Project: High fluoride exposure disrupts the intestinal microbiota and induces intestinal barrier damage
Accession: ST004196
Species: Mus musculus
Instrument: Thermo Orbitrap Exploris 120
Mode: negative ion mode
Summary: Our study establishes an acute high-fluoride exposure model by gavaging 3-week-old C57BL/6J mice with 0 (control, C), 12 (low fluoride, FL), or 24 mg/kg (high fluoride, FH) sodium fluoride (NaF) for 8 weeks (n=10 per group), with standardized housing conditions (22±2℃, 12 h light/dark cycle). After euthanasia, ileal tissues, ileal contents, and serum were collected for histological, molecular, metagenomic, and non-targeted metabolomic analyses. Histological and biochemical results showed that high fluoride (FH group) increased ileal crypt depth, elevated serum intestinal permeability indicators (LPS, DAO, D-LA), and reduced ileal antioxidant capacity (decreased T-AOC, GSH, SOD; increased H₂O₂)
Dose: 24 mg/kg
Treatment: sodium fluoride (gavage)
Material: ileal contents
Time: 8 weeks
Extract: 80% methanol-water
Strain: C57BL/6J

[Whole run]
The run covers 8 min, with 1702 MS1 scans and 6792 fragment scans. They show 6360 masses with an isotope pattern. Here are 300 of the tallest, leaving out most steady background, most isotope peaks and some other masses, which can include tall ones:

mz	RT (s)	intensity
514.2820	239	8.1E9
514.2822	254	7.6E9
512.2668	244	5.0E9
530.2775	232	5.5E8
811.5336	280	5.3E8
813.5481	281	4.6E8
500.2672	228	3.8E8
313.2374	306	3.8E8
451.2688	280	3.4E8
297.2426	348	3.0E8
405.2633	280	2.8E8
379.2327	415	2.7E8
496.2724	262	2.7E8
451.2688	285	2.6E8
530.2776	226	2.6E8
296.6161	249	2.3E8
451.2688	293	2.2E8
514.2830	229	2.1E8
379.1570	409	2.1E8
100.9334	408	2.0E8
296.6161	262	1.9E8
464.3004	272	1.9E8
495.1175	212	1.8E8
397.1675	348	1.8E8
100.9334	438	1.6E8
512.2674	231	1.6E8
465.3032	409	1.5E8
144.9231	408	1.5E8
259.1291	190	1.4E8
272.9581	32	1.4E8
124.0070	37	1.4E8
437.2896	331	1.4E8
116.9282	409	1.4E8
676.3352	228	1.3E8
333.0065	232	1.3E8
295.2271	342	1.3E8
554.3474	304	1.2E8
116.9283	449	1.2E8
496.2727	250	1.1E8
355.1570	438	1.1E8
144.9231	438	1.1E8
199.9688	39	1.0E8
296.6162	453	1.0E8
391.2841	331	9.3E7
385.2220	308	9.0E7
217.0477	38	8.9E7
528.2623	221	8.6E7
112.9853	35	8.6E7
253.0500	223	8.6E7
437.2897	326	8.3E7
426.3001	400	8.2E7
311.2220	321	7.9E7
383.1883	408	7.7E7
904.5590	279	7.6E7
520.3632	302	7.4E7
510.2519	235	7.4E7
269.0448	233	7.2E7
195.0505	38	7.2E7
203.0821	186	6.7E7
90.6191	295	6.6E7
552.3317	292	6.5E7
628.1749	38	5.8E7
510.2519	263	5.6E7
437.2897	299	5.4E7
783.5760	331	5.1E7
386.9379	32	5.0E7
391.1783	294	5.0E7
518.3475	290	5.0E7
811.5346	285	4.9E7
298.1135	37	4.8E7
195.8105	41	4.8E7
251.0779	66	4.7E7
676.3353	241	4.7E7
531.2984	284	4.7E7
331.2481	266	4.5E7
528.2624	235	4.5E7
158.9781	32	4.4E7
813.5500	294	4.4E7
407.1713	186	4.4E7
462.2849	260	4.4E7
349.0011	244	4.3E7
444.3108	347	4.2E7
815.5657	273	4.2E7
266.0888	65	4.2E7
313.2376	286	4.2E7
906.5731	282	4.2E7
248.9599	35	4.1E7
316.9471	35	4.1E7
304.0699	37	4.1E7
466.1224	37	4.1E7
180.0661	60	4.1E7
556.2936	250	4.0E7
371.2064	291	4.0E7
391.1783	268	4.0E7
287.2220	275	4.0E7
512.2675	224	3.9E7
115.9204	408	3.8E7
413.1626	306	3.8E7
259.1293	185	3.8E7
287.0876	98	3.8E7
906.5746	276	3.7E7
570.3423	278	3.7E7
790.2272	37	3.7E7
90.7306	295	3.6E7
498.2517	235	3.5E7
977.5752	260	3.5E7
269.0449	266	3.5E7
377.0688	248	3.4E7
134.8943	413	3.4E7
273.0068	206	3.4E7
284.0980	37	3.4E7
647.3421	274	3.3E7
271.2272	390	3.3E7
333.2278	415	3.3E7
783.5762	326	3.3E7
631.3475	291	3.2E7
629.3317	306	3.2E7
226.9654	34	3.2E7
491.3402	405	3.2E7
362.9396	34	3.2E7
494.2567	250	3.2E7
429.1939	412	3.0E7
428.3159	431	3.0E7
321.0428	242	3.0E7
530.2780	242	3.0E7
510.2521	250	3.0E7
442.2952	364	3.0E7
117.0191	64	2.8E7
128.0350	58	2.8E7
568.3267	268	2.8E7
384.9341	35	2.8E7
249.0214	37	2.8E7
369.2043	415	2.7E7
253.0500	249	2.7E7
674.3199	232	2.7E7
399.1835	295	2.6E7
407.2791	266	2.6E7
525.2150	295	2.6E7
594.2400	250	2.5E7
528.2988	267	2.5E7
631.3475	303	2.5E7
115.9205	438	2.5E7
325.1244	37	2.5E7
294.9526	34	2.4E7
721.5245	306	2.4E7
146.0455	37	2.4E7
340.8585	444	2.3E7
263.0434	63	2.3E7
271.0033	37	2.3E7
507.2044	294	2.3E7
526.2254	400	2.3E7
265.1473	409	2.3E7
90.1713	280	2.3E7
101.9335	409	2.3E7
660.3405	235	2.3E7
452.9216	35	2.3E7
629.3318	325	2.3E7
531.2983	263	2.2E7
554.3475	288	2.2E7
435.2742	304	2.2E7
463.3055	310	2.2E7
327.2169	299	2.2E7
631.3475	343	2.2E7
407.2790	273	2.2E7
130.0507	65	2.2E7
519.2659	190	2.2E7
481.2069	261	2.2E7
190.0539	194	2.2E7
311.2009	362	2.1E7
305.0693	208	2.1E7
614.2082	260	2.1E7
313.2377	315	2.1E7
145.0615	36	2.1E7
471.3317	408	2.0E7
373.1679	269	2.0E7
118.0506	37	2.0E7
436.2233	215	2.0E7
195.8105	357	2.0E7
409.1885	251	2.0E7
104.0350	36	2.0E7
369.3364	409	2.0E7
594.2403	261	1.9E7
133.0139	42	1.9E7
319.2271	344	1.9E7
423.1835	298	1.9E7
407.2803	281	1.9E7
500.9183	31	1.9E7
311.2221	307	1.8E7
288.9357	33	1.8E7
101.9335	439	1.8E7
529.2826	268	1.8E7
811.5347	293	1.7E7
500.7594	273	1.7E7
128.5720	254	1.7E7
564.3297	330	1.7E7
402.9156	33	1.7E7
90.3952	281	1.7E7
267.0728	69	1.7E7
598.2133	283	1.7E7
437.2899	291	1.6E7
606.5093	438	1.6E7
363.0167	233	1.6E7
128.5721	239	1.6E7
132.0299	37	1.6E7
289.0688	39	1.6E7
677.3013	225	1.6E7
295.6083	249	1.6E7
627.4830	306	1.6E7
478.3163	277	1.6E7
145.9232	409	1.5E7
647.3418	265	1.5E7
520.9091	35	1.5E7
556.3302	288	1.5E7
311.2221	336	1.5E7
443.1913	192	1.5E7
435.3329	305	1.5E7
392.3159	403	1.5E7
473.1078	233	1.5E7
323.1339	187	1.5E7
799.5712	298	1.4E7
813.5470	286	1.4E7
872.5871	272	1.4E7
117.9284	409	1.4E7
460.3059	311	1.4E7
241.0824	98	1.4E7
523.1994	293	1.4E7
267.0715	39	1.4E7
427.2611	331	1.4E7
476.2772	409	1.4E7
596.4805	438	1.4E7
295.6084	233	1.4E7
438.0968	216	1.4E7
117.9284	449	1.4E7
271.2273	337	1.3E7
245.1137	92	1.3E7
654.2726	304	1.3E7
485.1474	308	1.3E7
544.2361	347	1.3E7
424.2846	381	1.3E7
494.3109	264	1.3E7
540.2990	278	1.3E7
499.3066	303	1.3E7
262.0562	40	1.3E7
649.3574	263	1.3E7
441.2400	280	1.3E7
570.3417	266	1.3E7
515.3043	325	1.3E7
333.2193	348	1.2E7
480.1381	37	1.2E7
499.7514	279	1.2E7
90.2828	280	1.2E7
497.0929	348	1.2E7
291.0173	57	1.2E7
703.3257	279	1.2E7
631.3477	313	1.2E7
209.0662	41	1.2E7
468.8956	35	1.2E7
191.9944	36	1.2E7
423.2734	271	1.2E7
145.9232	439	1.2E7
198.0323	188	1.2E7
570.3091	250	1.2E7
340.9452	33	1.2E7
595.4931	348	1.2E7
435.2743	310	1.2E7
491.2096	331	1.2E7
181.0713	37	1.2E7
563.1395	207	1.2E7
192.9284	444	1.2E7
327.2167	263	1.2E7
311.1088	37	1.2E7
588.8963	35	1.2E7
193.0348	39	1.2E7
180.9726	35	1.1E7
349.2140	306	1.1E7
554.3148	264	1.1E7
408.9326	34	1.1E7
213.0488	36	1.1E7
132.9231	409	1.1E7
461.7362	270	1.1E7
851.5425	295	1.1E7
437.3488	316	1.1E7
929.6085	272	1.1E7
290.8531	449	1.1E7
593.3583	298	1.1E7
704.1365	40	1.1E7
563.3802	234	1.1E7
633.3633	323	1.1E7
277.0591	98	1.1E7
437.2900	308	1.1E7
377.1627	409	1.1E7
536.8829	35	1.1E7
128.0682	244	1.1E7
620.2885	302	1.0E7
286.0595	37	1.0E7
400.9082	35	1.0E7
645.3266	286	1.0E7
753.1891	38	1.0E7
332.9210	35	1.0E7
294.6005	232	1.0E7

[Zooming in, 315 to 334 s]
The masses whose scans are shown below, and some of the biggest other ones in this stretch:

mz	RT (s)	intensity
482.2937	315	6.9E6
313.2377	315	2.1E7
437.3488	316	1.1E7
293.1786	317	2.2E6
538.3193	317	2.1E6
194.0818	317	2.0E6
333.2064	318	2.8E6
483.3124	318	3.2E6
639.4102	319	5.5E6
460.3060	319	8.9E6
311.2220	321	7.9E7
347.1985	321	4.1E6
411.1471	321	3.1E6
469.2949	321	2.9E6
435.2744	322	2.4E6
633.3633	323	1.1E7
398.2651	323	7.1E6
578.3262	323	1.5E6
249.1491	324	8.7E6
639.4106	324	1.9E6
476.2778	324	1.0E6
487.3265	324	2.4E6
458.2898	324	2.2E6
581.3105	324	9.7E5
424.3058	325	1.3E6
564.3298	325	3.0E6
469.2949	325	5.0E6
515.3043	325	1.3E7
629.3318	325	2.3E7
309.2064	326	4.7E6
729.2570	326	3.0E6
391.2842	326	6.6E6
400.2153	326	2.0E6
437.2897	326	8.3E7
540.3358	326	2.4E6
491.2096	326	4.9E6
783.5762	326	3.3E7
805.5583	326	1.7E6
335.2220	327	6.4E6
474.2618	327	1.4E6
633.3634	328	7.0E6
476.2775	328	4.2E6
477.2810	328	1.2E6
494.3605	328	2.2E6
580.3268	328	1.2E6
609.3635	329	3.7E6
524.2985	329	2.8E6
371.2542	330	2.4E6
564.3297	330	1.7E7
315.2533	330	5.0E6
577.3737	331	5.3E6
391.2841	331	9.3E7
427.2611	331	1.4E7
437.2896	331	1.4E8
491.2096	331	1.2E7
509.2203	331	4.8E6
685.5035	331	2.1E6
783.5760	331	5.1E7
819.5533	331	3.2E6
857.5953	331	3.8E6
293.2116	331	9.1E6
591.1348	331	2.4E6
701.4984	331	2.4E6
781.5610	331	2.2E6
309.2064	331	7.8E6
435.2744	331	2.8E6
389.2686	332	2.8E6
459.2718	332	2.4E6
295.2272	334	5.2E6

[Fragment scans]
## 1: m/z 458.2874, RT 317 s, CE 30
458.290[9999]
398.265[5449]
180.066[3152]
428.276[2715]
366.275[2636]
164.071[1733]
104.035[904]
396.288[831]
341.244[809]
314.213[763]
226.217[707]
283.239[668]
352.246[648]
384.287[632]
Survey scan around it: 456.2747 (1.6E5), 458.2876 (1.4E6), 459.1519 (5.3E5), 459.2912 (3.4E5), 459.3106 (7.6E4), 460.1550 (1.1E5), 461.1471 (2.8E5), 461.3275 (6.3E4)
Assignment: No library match. No confident formula. Losses from the precursor: CH2O to 428.276, C2H2O3 to 384.287. Fragments with one fitting formula: 104.035 C3H6NO3-.

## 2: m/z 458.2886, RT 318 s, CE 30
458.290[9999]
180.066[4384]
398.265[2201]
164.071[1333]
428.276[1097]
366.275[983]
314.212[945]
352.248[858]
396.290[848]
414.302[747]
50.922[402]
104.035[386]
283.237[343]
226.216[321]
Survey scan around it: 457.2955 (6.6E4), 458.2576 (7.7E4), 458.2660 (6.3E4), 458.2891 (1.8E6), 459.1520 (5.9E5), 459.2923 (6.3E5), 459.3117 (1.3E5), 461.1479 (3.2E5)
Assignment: The ion is C27H40NO5-. A better scan would help confirm this.
Assigned peaks:
104.035 C3H6NO3-
164.071 C9H10NO2-
180.066 C9H10NO3-
314.212 C20H28NO2-
352.248 C20H34NO4-
396.290 C26H38NO2-
458.290 C27H40NO5- precursor

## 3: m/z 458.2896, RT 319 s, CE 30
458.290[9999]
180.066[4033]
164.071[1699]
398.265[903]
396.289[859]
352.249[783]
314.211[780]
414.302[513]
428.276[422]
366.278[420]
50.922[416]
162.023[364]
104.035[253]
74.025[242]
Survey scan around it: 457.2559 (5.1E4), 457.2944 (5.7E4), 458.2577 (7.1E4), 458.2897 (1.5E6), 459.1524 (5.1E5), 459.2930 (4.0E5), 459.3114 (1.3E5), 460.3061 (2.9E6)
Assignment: The ion is C27H40NO5-. Class: Carboxylic acids and derivatives. A better scan would help confirm this.
Assigned peaks:
74.025 C2H4NO2-
104.035 C3H6NO3-
164.071 C9H10NO2-
180.066 C9H10NO3-
314.211 C20H28NO2-
352.249 C20H34NO4-
396.289 C26H38NO2-
414.302 C26H40NO3-
458.290 C27H40NO5- precursor

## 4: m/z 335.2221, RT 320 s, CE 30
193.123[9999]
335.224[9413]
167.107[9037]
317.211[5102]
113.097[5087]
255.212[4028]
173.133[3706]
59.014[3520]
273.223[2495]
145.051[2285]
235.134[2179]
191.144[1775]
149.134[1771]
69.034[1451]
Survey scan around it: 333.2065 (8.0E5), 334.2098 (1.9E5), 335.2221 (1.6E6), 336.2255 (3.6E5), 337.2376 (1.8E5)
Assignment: The ion is C20H31O4-.
Assigned peaks:
59.014 C2H3O2-
69.034 C4H5O-
113.097 C7H13O-
145.051 C6H9O4-
149.134 C11H17-
167.107 C10H15O2-
173.133 C13H17-
191.144 C13H19O-
193.123 C12H17O2-
235.134 C14H19O3-
255.212 C19H27-
317.211 C20H29O3-
335.224 C20H31O4- precursor

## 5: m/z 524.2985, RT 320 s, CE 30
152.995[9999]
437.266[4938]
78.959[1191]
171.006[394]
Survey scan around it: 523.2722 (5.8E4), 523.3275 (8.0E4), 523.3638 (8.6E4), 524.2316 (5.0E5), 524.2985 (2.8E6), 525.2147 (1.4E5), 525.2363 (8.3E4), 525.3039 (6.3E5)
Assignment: C24H48NO9P, seen as [M-H]-: LPS 18:0.
Assigned peaks:
78.959 O3P-
152.995 C3H6O5P-
171.006 C3H8O6P-
437.266 C21H42O7P-

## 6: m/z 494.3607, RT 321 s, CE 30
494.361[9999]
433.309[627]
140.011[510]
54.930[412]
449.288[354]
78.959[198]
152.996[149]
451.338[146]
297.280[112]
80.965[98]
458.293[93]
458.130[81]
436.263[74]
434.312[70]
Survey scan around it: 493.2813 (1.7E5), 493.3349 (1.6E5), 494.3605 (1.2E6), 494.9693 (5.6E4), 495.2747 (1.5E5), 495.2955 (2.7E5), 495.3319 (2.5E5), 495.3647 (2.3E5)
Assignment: Likely the lipid LPE O-20:0 (C25H54NO6P, [M-H]-). A better scan would help confirm this.
Assigned peaks:
78.959 O3P-
140.011 C2H7NO4P-
152.996 C3H6O5P-
297.280 C19H37O2-
433.309 C23H46O5P-
494.361 C25H53NO6P- precursor

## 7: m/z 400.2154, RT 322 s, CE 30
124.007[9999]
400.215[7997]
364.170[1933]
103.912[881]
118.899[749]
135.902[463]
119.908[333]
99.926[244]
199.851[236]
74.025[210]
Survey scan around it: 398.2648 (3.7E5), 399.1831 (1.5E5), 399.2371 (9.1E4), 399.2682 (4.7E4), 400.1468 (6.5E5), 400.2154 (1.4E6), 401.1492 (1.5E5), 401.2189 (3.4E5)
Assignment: Best ion formula, uncertain: C20H34NO5S-. Class: Fatty Acyls.
Assigned peaks:
124.007 C2H6NO3S-
364.170 C20H28O4S-•
400.215 C20H34NO5S- precursor

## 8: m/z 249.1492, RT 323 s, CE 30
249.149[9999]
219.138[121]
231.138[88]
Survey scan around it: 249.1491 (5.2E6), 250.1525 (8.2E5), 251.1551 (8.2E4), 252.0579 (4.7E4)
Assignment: The ion is C15H21O3-. Class: Prenol lipids.
Assigned peaks:
219.138 C14H19O2-
231.138 C15H19O2-
249.149 C15H21O3- precursor

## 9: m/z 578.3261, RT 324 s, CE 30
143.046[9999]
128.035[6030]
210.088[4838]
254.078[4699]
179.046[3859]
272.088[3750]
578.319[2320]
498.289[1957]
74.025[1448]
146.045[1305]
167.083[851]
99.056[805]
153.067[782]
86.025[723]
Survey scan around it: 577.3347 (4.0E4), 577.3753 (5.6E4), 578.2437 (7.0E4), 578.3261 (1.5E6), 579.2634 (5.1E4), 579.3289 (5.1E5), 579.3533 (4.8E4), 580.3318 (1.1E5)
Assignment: [M-H]- of C30H49N3O6S; probably CC(C)=CCCC(C)=CCCC(C)=CCCC(C)=CCSCC(NC(=O)CCC(N)C(=O)O)C(=O)NCC(=O)O or a near isomer.
Assigned peaks:
74.025 C2H4NO2-
86.025 C3H4NO2-
99.056 C4H7N2O-
128.035 C5H6NO3-
143.046 C5H7N2O3-
146.045 C5H8NO4-
153.067 C7H9N2O2-
167.083 C8H11N2O2-
179.046 C8H7N2O3-
210.088 C9H12N3O3-
254.078 C10H12N3O5-
272.088 C10H14N3O6-
498.289 C26H44NO6S-
578.319 C30H48N3O6S- precursor

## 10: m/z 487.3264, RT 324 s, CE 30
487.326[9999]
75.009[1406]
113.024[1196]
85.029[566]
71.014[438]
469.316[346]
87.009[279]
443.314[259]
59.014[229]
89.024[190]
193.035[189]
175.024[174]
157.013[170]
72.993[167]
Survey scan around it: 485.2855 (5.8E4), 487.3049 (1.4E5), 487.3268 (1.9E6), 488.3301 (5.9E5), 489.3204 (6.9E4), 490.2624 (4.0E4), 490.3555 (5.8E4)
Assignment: Ion C26H47O8-, likely [M-H]- of C26H48O8; structure open.
Assigned peaks:
59.014 C2H3O2-
71.014 C3H3O2-
72.993 C2HO3-
75.009 C2H3O3-
85.029 C4H5O2-
87.009 C3H3O3-
89.024 C3H5O3-
113.024 C5H5O3-
157.013 C6H5O5-
175.024 C6H7O6-
193.035 C6H9O7-
469.316 C26H45O7-
487.326 C26H47O8- precursor

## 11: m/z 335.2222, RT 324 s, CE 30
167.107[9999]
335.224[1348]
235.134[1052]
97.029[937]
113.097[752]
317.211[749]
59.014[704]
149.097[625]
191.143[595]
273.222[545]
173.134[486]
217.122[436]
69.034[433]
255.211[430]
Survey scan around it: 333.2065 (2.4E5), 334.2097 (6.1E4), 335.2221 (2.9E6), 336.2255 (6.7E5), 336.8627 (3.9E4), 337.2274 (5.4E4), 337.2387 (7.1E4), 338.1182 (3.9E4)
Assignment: The ion is C20H31O4-.
Assigned peaks:
59.014 C2H3O2-
69.034 C4H5O-
97.029 C5H5O2-
113.097 C7H13O-
149.097 C10H13O-
167.107 C10H15O2-
173.134 C13H17-
191.143 C13H19O-
217.122 C14H17O2-
235.134 C14H19O3-
255.211 C19H27-
273.222 C19H29O-
317.211 C20H29O3-
335.224 C20H31O4- precursor

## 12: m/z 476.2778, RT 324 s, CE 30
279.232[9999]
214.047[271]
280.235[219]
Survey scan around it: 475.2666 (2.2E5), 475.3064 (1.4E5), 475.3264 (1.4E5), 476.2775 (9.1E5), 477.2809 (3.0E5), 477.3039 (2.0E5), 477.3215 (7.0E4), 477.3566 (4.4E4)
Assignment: Lipid: LPE 18:2 (C23H44NO7P, [M-H]-).
Assigned peaks:
279.232 C18H31O2-

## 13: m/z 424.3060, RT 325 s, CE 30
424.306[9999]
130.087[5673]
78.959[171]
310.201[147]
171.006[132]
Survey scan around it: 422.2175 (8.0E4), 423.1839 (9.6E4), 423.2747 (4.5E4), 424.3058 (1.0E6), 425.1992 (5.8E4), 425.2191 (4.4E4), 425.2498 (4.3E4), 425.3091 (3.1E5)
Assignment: Ion C24H42NO5-, likely [M-H]- of C24H43NO5; structure open.
Assigned peaks:
130.087 C6H12NO2-
424.306 C24H42NO5- precursor

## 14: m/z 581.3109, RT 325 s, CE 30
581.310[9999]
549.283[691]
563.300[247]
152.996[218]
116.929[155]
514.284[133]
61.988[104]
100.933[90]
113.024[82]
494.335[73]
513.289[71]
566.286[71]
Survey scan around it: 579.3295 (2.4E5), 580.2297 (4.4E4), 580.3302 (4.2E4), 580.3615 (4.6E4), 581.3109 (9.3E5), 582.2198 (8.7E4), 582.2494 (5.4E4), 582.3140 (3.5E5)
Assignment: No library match. No confident formula. Losses from the precursor: H2O to 563.300. Fragments with one fitting formula: 113.024 C5H5O3-.

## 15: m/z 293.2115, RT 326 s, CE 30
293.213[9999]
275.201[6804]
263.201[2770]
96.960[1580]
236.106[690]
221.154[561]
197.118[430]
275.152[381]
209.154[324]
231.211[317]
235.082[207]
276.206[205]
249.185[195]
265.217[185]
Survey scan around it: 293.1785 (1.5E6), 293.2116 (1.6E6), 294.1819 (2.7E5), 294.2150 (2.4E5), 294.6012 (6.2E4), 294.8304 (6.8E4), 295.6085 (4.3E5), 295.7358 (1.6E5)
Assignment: The ion is C18H29O3-. Class: Fatty Acyls.
Assigned peaks:
197.118 C11H17O3-
209.154 C13H21O2-
221.154 C14H21O2-
231.211 C17H27-
263.201 C17H27O2-
275.201 C18H27O2-
293.213 C18H29O3- precursor

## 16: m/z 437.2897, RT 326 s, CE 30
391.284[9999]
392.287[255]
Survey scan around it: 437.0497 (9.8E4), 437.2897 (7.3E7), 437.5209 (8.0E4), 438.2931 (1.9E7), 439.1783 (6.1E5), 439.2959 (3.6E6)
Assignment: The ion is C25H41O6-.
Assigned peaks:
391.284 C24H39O4-

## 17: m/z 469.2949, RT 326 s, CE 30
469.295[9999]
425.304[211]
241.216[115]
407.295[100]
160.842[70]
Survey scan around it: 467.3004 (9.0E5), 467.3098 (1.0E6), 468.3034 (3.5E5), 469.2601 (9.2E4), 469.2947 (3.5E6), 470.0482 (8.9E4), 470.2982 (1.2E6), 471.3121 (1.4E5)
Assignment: Ion C29H41O5-, likely [M-H]- of C29H42O5; structure open.
Assigned peaks:
241.216 C15H29O2-
407.295 C28H39O2-
425.304 C28H41O3-
469.295 C29H41O5- precursor

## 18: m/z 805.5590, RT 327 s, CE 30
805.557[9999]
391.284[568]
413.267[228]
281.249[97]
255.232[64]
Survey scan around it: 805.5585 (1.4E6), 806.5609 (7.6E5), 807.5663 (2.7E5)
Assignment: Comes out with scan 16, and together they fit one molecule, C24H40O4, as [M+HCOO]- there and [2M+Na-2H]- here. The ion is then C48H78NaO8-.
Assigned peaks:
255.232 C16H31O2-
281.249 C18H33O2-
391.284 C24H39O4-
413.267 C24H38NaO4-
805.557 C48H78NaO8- precursor

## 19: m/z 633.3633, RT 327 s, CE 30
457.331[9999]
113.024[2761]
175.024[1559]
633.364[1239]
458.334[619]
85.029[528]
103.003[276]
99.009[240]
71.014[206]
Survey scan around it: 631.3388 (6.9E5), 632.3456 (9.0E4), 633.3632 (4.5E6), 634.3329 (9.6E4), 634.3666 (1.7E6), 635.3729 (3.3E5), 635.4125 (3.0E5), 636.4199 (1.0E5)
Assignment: Ion C35H53O10-, likely [M-H]- of C35H54O10; structure open. A better scan would help confirm this.
Assigned peaks:
85.029 C4H5O2-
113.024 C5H5O3-
175.024 C6H7O6-
457.331 C29H45O4-
633.364 C35H53O10- precursor

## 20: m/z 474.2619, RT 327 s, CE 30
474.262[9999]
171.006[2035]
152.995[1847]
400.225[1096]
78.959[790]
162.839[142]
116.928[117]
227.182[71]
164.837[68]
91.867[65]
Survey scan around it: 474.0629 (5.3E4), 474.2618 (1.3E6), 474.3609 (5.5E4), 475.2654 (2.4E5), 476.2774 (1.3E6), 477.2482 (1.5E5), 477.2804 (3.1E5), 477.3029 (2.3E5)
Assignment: Best ion formula, uncertain: C23H41NO7P-.
Assigned peaks:
78.959 O3P-
152.995 C3H6O5P-
171.006 C3H8O6P-
400.225 C20H35NO5P-
474.262 C23H41NO7P- precursor

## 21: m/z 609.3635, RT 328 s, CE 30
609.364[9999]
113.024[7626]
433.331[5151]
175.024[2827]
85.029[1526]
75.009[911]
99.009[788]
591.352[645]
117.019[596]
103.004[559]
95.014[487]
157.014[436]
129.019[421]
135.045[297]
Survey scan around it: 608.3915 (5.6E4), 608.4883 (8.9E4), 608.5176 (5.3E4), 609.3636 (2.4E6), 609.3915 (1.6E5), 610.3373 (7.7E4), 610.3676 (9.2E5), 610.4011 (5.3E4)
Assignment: The ion is C33H53O10-.
Assigned peaks:
75.009 C2H3O3-
85.029 C4H5O2-
95.014 C5H3O2-
99.009 C4H3O3-
103.004 C3H3O4-
113.024 C5H5O3-
117.019 C4H5O4-
129.019 C5H5O4-
157.014 C6H5O5-
175.024 C6H7O6-
433.331 C27H45O4-
591.352 C33H51O9-
609.364 C33H53O10- precursor

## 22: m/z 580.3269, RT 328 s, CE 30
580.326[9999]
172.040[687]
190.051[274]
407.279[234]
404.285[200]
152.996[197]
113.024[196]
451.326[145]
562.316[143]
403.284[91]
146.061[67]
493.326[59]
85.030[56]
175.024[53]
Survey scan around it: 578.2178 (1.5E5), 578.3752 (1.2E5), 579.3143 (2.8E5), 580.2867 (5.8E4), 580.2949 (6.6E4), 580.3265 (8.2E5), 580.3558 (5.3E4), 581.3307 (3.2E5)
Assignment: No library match. No confident formula. Losses from the precursor: H2O to 562.316. Fragments with one fitting formula: 113.024 C5H5O3-, 85.030 C4H5O2-. Often a marker: 113.024 (hexuronic acid or hexose fragment); isomers are possible.

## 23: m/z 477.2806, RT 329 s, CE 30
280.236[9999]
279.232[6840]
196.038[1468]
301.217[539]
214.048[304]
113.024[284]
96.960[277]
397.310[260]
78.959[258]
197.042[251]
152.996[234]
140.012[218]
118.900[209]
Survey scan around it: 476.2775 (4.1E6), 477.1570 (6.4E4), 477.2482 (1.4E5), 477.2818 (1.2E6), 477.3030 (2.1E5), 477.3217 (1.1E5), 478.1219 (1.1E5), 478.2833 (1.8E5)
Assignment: The ion is C23H43NO7P-. The selected precursor is its M+1 isotope peak.

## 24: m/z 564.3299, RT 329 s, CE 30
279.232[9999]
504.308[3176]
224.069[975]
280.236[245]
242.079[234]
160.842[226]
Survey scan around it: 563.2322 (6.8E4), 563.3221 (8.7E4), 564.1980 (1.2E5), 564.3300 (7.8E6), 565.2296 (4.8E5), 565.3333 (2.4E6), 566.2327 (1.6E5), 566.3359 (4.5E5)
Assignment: LPC 18:2, C26H50NO7P, [M+HCOO]-; lysophosphatidylcholine by its class-specific fragments.
Assigned peaks:
224.069 C7H15NO5P-
279.232 C18H31O2-
504.308 C25H47NO7P-

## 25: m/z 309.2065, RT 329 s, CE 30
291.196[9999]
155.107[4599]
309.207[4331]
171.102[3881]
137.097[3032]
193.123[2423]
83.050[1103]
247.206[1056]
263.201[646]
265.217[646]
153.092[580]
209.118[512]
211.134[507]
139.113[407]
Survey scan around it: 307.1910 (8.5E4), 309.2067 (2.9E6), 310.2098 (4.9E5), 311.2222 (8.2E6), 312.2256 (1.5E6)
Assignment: The ion is C18H29O4-. Class: Fatty Acyls.
Assigned peaks:
83.050 C5H7O-
137.097 C9H13O-
139.113 C9H15O-
153.092 C9H13O2-
155.107 C9H15O2-
171.102 C9H15O3-
193.123 C12H17O2-
209.118 C12H17O3-
211.134 C12H19O3-
247.206 C17H27O-
263.201 C17H27O2-
265.217 C17H29O2-
291.196 C18H27O3-
309.207 C18H29O4- precursor

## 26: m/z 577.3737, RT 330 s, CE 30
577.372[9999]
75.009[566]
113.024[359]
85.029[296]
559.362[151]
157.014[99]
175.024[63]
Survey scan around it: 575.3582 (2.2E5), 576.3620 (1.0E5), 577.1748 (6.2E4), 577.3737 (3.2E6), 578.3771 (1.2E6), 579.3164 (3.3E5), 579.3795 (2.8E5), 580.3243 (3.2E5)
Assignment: Ion C33H53O8-, likely [M-H]- of C33H54O8; structure open.
Assigned peaks:
75.009 C2H3O3-
85.029 C4H5O2-
113.024 C5H5O3-
157.014 C6H5O5-
175.024 C6H7O6-
559.362 C33H51O7-
577.372 C33H53O8- precursor
Candidates for C33H54O8 [M-H]-, with the chance of each:
5% CC(C)CC(=O)CC(C)C1CCC2C3CCC4CC(OC5OC(C(=O)O)C(O)C(O)C5O)CCC4(C)C3CCC12C
5% CC(CCCC(C)(C)O)C1CCC2C3CC=C4CC(OC5OC(C(=O)O)C(O)C(O)C5O)CCC4(C)C3CCC12C (in silico)
90% none of these

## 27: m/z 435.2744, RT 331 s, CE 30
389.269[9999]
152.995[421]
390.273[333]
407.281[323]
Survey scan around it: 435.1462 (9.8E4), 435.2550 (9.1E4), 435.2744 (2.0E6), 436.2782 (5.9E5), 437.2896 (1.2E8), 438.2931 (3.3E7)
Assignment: The ion is C25H39O6-.
Assigned peaks:
389.269 C24H37O4-

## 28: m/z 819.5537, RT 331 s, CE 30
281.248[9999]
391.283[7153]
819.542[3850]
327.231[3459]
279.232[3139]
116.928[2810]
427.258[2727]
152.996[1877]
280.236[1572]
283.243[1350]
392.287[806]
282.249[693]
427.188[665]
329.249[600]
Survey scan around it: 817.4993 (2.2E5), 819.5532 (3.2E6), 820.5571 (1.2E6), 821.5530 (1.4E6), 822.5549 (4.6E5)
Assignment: The ion is C48H80ClO8-. This ion alone may not settle the call.
Assigned peaks:
152.996 C4H6ClO4-
279.232 C18H31O2-
281.248 C18H33O2-
283.243 C21H31-
327.231 C22H31O2-
329.249 C22H33O2-
391.283 C24H39O4-
427.188 C22H32ClO6-

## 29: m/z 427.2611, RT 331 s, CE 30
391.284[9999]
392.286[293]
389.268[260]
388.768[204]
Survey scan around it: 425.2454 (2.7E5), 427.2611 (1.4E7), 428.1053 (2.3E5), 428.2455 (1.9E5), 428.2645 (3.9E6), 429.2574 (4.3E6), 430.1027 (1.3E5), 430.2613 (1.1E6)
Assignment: The ion is C24H40ClO4-.
Assigned peaks:
391.284 C24H39O4-
Candidates for C24H40O4 [M+Cl]-, with the chance of each:
16% ChenoDeoxyCholic acid, CC(CCC(=O)O)C1CCC2C3C(O)CC4CC(O)CCC4(C)C3CCC12C
11% Deoxycholic acid, CC(CCC(=O)O)C1CCC2C3CCC4CC(O)CCC4(C)C3CC(O)C12C
73% none of these

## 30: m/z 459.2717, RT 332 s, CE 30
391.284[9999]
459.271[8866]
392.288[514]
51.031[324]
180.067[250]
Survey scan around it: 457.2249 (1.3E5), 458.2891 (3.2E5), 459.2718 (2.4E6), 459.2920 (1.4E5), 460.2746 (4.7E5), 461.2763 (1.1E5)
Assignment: Appears at about the same time as scan 29, and the two masses fit one molecule, C24H40O4, as [M+Cl]- there and [M-H+HCOONa]- here. The ion is then C25H40NaO6-.
Assigned peaks:
391.284 C24H39O4-
459.271 C25H40NaO6- precursor

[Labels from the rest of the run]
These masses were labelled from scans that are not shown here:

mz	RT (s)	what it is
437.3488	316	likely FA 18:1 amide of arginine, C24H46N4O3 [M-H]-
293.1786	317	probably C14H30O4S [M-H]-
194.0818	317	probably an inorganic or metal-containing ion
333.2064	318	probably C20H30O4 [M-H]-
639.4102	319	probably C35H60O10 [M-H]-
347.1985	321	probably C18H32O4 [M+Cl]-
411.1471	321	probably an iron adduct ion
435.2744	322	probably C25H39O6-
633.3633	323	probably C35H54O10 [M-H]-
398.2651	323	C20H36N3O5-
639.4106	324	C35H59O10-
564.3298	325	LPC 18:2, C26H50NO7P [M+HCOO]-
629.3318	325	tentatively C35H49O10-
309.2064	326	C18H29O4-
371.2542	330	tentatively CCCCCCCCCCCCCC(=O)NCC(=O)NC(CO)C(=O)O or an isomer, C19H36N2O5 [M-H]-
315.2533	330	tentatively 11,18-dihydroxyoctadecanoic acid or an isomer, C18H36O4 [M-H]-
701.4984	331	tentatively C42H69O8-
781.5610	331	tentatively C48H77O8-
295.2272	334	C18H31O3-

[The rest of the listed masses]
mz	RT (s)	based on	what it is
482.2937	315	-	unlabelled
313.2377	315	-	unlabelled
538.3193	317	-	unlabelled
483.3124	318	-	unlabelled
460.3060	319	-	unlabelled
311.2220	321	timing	probably [M-H]- of the molecule that gives 347.1985 (C18H32O4)
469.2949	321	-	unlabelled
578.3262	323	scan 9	likely CC(C)=CCCC(C)=CCCC(C)=CCCC(C)=CCSCC(NC(=O)CCC(N)C(=O)O)C(=O)NCC(=O)O or an isomer, C30H49N3O6S [M-H]-
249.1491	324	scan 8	C15H21O3-
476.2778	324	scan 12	LPE 18:2, C23H44NO7P [M-H]-
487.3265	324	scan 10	probably C26H48O8 [M-H]-
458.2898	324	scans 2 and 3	probably C27H40NO5-
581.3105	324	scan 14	unlabelled
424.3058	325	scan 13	probably C24H43NO5 [M-H]-
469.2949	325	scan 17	probably C29H42O5 [M-H]-
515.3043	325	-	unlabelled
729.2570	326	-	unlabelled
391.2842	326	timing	probably [M-H]- of the molecule that gives 437.2897 (C24H40O4)
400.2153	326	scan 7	tentatively C20H34NO5S-
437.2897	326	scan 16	C25H41O6-, which with 391.2842, 783.5762 and 805.5583 fits [M+HCOO]- of C24H40O4
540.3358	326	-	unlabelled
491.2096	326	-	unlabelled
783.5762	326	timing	probably [2M-H]- of the molecule that gives 437.2897 (C24H40O4)
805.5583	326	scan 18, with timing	probably [2M+Na-2H]- of the molecule that gives 437.2897 (C24H40O4)
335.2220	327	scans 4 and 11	C20H31O4-
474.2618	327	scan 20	tentatively C23H41NO7P-
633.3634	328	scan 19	probably C35H54O10 [M-H]-
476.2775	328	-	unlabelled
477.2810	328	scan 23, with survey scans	probably an isotope peak of 476.2775
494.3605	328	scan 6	likely LPE O-20:0, C25H54NO6P [M-H]-
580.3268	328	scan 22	unlabelled
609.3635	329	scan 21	C33H53O10-
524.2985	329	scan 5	putatively LPS 18:0, C24H48NO9P [M-H]-
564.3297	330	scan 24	LPC 18:2, C26H50NO7P [M+HCOO]-
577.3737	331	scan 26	probably C33H54O8 [M-H]-
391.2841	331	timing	probably [M-H]- of the molecule that gives 427.2611 (C24H40O4)
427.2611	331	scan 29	C24H40ClO4-, which with 391.2841, 437.2896, 459.2718 and 783.5760 fits [M+Cl]- of C24H40O4
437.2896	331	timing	probably [M+HCOO]- of the molecule that gives 427.2611 (C24H40O4)
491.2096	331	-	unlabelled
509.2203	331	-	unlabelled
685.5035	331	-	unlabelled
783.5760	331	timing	probably [2M-H]- of the molecule that gives 427.2611 (C24H40O4)
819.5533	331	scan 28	probably C48H80ClO8-
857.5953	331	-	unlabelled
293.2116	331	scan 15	C18H29O3-
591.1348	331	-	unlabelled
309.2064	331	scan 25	C18H29O4-
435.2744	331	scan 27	C25H39O6-
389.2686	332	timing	probably an in-source fragment of the molecule that gives 435.2744 (C25H39O6-)
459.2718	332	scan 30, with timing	probably [M-H+HCOONa]- of the molecule that gives 427.2611 (C24H40O4)

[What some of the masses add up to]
- At 321 s, 2 masses probably come from one molecule, C18H32O4: 347.1985 [M+Cl]- and 311.2220 [M-H]-.
- At 326 s, 4 masses probably come from one molecule, C24H40O4: 437.2897 [M+HCOO]-, 391.2842 [M-H]-, 783.5762 [2M-H]- and 805.5583 [2M+Na-2H]-.
- At 331 s, 5 masses probably come from one molecule, C24H40O4: 427.2611 [M+Cl]-, 391.2841 [M-H]-, 437.2896 [M+HCOO]-, 459.2718 [M-H+HCOONa]- and 783.5760 [2M-H]-.